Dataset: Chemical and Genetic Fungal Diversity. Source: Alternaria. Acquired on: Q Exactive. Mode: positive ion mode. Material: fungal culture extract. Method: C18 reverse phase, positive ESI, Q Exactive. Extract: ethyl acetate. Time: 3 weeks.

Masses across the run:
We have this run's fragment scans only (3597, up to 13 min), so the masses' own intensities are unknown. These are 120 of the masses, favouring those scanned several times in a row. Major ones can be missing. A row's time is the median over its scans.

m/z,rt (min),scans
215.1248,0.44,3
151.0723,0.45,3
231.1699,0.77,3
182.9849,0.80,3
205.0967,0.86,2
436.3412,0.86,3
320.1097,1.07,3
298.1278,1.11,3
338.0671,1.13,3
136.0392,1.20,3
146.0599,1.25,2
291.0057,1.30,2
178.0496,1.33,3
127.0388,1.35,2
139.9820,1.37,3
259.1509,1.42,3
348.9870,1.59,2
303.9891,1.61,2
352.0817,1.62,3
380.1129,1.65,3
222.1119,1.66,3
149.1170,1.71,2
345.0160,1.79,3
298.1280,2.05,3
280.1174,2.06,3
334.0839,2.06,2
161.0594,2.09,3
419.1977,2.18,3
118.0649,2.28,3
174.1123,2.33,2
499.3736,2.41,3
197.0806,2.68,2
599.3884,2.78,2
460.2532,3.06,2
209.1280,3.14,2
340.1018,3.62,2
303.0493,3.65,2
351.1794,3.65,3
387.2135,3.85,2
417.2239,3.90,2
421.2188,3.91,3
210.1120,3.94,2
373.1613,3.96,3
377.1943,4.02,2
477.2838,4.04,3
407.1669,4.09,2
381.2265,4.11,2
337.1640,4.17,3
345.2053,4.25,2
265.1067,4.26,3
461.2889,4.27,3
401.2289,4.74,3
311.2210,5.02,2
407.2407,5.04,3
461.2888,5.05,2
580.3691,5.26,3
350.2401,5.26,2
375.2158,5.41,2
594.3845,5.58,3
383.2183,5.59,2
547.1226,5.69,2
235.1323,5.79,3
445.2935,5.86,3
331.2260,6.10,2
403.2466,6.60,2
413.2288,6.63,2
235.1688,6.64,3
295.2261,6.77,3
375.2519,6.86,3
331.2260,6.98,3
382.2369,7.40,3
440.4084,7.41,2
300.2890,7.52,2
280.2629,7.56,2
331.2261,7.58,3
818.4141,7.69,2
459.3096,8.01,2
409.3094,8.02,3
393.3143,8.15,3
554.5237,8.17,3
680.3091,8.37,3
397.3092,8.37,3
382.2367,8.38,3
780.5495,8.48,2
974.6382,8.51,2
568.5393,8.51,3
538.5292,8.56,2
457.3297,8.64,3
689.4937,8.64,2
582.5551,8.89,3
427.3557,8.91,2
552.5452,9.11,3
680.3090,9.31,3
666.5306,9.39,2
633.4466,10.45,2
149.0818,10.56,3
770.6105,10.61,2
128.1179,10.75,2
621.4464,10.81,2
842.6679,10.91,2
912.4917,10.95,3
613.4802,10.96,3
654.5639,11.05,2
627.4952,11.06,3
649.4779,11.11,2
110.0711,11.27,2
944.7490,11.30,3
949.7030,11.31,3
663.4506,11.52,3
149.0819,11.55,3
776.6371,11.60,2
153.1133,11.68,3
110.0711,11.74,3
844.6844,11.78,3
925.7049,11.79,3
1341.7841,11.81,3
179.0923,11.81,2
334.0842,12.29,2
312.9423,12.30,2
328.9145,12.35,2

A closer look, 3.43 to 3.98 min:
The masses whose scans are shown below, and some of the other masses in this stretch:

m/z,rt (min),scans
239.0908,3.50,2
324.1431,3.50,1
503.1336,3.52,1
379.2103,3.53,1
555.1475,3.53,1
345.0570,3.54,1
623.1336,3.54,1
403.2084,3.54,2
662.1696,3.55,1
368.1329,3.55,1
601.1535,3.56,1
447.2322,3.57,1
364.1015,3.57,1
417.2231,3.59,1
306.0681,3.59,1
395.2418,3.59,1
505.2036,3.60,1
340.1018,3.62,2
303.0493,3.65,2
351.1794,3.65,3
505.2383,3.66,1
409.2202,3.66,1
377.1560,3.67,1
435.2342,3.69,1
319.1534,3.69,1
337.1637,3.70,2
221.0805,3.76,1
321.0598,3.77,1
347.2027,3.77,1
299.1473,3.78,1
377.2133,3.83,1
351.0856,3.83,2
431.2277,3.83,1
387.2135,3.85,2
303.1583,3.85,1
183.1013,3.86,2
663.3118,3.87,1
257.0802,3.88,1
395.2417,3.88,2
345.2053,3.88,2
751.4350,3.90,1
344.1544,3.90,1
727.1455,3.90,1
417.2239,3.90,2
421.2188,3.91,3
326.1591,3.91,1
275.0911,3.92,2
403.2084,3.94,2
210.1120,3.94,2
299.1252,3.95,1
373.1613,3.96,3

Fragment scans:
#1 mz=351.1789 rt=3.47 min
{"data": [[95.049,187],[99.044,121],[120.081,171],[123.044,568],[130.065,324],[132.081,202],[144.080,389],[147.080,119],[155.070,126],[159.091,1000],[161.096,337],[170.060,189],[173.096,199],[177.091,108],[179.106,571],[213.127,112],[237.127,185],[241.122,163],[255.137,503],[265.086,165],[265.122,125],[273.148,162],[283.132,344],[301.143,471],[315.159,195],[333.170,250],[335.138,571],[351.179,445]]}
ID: Neutral losses: H2O to 333.170, 2 H2O to 315.159. Fragments with one fitting formula: 159.091 C10H11N2+, 144.080 C10H10N+, 132.081 C9H10N+, 130.065 C9H8N+, 123.044 C7H7O2+.

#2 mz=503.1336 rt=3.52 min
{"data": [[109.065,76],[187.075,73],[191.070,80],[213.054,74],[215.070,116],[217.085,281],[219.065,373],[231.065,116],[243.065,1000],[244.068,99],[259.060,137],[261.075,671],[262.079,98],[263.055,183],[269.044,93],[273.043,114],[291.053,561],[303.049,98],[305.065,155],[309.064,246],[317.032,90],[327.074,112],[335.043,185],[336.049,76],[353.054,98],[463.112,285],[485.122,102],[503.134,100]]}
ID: C28H23O9+; most likely C28H22O9 as [M+H]+. No structure assigned. Estimated probability 0.77.

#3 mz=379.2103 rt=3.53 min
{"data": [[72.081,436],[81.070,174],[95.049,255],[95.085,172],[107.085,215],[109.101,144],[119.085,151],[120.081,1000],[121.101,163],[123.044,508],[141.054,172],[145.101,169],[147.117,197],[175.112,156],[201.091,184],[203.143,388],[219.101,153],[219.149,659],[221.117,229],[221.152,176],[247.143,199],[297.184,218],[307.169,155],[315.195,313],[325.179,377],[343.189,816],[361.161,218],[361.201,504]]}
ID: Neutral losses: 2 H2O to 343.189, 3 H2O to 325.179, CH2O2 + H2O to 315.195. Fragments with one fitting formula: 123.044 C7H7O2+, 120.081 C8H10N+, 107.085 C8H11+, 95.049 C6H7O+, 72.081 C4H10N+.

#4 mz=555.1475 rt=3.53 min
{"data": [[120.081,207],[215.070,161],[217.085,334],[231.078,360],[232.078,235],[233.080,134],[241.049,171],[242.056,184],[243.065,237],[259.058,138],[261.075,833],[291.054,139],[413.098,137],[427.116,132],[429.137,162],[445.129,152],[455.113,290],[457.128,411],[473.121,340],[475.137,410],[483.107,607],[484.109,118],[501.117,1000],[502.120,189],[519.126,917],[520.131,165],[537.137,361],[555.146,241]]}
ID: C22H20FN10O7+ fits the precursor's mass; [M+H]+ of C22H19FN10O7. Structure not assigned.

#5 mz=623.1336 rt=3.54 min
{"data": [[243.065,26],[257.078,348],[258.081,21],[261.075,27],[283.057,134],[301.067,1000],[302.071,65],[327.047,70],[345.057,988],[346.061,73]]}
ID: Best ion formula, uncertain: C29H28NaO14+. This ion alone may not settle the call. Estimated probability 0.71.

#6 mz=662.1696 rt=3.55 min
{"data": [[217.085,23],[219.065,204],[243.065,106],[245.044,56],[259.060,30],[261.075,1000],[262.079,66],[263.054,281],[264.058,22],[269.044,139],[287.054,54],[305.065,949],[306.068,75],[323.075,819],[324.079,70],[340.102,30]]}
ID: C30H32NO16+; most likely C15H14O8 as [2M+NH4]+. No structure assigned. This ion alone may not settle the call. Estimated probability 0.71.

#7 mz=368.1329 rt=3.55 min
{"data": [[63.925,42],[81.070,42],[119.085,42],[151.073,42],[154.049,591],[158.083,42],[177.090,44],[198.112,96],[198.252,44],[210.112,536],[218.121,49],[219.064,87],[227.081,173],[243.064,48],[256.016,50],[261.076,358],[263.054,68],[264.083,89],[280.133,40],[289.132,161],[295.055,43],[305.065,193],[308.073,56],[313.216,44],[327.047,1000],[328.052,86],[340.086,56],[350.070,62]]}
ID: Best ion formula, uncertain: C17H22NO8+. A better scan would help confirm this.

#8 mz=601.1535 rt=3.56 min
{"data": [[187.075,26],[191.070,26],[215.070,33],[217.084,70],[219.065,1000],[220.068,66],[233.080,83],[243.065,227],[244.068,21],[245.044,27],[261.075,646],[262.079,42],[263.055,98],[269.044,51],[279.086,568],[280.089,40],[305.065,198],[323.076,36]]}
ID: Best ion formula, uncertain: C29H29O14+. Estimated probability 0.80.

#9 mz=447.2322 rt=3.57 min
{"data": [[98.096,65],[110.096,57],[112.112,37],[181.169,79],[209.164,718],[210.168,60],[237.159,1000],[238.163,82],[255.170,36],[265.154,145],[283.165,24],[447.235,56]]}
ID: Fragments with one fitting formula: 110.096 C7H12N+, 98.096 C6H12N+. Ranked ion formulas (unconfirmed): C20H35N2O9+ 0.58.

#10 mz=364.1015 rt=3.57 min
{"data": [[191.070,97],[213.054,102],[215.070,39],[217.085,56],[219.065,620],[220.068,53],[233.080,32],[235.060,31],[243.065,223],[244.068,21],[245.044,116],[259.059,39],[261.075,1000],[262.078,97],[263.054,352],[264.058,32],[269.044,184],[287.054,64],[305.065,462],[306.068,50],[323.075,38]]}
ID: Best ion formula, uncertain: C17H18NO8+. Estimated probability 0.77.

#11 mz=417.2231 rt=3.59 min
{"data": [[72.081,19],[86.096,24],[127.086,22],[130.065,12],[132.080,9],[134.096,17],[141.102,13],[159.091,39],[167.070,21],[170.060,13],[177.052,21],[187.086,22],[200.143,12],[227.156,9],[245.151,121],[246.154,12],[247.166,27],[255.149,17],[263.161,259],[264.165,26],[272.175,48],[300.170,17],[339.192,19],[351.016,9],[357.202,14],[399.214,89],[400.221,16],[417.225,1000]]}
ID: C22H34NaO6+; most likely C22H34O6 as [M+Na]+. No structure assigned. Estimated probability 0.88.

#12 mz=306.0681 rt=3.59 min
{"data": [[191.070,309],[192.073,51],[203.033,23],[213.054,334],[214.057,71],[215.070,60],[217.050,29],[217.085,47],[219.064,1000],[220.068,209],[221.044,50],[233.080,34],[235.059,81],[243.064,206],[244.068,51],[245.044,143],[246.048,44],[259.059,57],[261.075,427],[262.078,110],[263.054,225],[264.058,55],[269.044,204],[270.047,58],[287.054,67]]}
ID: C15H13O7+; most likely C15H12O7 as [M+H]+. No structure assigned. The selected precursor is its M+1 isotope peak. Estimated probability 0.80.

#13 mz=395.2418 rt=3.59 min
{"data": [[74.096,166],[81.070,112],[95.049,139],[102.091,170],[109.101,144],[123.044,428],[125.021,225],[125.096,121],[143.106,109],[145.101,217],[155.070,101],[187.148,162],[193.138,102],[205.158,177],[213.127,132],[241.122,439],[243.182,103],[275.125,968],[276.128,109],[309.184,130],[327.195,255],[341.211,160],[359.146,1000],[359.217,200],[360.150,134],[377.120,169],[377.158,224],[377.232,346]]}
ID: Appears at about the same time as scan 11, and together they fit one molecule, C22H34O6, as [M+Na]+ there and [M+H]+ here. So this ion is probably C22H35O6+.

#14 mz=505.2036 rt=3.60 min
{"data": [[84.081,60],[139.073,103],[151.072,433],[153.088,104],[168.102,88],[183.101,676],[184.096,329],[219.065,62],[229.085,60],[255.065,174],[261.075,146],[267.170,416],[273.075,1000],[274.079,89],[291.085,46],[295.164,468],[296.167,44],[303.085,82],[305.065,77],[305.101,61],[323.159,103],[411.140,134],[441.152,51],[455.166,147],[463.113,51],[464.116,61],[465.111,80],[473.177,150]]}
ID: Neutral losses: CH4O to 473.177. Fragments with one fitting formula: 168.102 C9H14NO2+, 84.081 C5H10N+.

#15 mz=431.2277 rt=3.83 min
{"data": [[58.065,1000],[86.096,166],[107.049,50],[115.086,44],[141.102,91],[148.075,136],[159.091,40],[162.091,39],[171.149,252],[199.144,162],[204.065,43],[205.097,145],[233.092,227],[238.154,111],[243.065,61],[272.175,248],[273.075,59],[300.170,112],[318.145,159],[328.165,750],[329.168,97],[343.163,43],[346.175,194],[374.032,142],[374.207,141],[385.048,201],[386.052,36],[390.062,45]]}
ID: Level 3: related to the [M+H]+ ion of Tentoxin, CC(C)CC1NC(=O)C(C)N(C)C(=O)CNC(=O)C(=Cc2ccccc2)N(C)C1=O, with +O (+15.9949 Da). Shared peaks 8, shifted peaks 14. Likely C22H30N4O5, observed as [M+H]+. The link is tentative.

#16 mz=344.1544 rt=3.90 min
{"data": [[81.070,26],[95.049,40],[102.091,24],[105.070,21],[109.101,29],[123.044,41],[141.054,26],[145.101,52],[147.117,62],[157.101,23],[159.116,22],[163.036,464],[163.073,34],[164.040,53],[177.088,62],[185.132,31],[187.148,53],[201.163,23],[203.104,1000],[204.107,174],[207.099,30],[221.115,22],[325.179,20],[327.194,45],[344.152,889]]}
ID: No annotation.

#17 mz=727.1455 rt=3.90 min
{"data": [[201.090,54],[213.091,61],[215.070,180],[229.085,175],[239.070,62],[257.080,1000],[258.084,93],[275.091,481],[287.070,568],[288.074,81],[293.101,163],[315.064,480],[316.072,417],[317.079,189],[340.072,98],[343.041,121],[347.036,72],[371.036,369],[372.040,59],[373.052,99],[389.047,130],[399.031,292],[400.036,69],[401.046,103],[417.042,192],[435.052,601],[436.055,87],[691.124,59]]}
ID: Ranked ion formulas (unconfirmed): C29H31N2O20+ 0.33.

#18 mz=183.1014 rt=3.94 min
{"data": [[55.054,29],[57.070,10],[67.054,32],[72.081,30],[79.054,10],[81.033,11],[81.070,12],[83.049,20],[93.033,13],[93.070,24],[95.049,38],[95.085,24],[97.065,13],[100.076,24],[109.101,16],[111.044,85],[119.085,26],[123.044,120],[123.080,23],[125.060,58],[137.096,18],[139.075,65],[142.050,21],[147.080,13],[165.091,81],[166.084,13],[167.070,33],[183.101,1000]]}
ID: Neutral losses: H2O to 165.091, CH2O2 to 137.096, C2H4O2 to 123.080, CH2O2 + H2O to 119.085. C10H15O3+; most likely C10H14O3 as [M+H]+. No structure assigned. Estimated probability 0.86.

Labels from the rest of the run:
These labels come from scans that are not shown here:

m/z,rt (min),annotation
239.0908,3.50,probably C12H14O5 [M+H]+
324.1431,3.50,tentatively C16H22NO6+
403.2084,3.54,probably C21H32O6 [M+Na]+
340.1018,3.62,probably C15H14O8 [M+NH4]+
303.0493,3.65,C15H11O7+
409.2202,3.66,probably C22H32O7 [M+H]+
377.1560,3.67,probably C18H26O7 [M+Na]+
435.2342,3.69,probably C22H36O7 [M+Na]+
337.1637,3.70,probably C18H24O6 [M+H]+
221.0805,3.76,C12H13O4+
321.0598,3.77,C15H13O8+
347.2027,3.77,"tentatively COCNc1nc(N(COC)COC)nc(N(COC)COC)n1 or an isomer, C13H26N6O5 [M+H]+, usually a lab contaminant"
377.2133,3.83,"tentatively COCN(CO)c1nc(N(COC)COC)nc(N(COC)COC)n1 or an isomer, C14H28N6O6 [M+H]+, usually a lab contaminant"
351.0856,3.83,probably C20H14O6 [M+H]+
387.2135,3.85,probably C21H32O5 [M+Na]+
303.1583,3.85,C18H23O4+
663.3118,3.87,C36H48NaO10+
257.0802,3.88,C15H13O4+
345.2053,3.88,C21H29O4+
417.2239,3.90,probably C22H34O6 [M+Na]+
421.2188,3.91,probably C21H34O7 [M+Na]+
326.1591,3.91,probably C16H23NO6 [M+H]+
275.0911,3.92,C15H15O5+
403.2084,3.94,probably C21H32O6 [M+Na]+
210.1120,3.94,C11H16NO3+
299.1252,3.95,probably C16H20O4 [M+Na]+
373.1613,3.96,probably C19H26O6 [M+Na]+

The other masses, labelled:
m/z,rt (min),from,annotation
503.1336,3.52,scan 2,probably C28H22O9 [M+H]+
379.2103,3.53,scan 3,not assigned
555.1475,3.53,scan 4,probably C22H19FN10O7 [M+H]+
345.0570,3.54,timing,probably [M+Na]+ of the molecule that gives 340.1018 (C15H14O8)
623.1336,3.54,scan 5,tentatively C29H28NaO14+
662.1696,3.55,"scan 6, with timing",probably [2M+NH4]+ of the molecule that gives 340.1018 (C15H14O8)
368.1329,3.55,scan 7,tentatively C17H22NO8+
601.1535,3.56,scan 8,tentatively C29H29O14+
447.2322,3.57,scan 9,not assigned
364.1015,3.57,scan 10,tentatively C17H18NO8+
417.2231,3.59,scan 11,probably C22H34O6 [M+Na]+
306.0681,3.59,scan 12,perhaps an isotope peak of C15H13O7+
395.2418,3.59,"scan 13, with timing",probably [M+H]+ of the molecule that gives 417.2231 (C22H34O6)
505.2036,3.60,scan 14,not assigned
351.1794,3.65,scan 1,not assigned
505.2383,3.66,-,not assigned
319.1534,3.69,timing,probably [M+H-H2O]+ of the molecule that gives 337.1637 (C18H24O6)
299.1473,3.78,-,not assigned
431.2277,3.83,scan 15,probably C22H30N4O5 [M+H]+
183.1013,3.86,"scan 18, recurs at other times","probably C10H14O3 [M+H]+ (perhaps background, or a peak's tail)"
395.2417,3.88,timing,probably [M+H]+ of the molecule that gives 417.2239 (C22H34O6)
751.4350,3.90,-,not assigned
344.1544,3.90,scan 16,not assigned
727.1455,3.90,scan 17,not assigned

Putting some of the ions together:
- At 3.59 min, 2 masses probably come from one molecule, C22H34O6: 417.2231 [M+Na]+ and 395.2418 [M+H]+.
- At 3.62 min, 3 masses probably come from one molecule, C15H14O8: 340.1018 [M+NH4]+, 345.0570 [M+Na]+ and 662.1696 [2M+NH4]+.
- At 3.70 min, 2 masses probably come from one molecule, C18H24O6: 337.1637 [M+H]+ and 319.1534 [M+H-H2O]+.
- At 3.90 min, 2 masses probably come from one molecule, C22H34O6: 417.2239 [M+Na]+ and 395.2417 [M+H]+.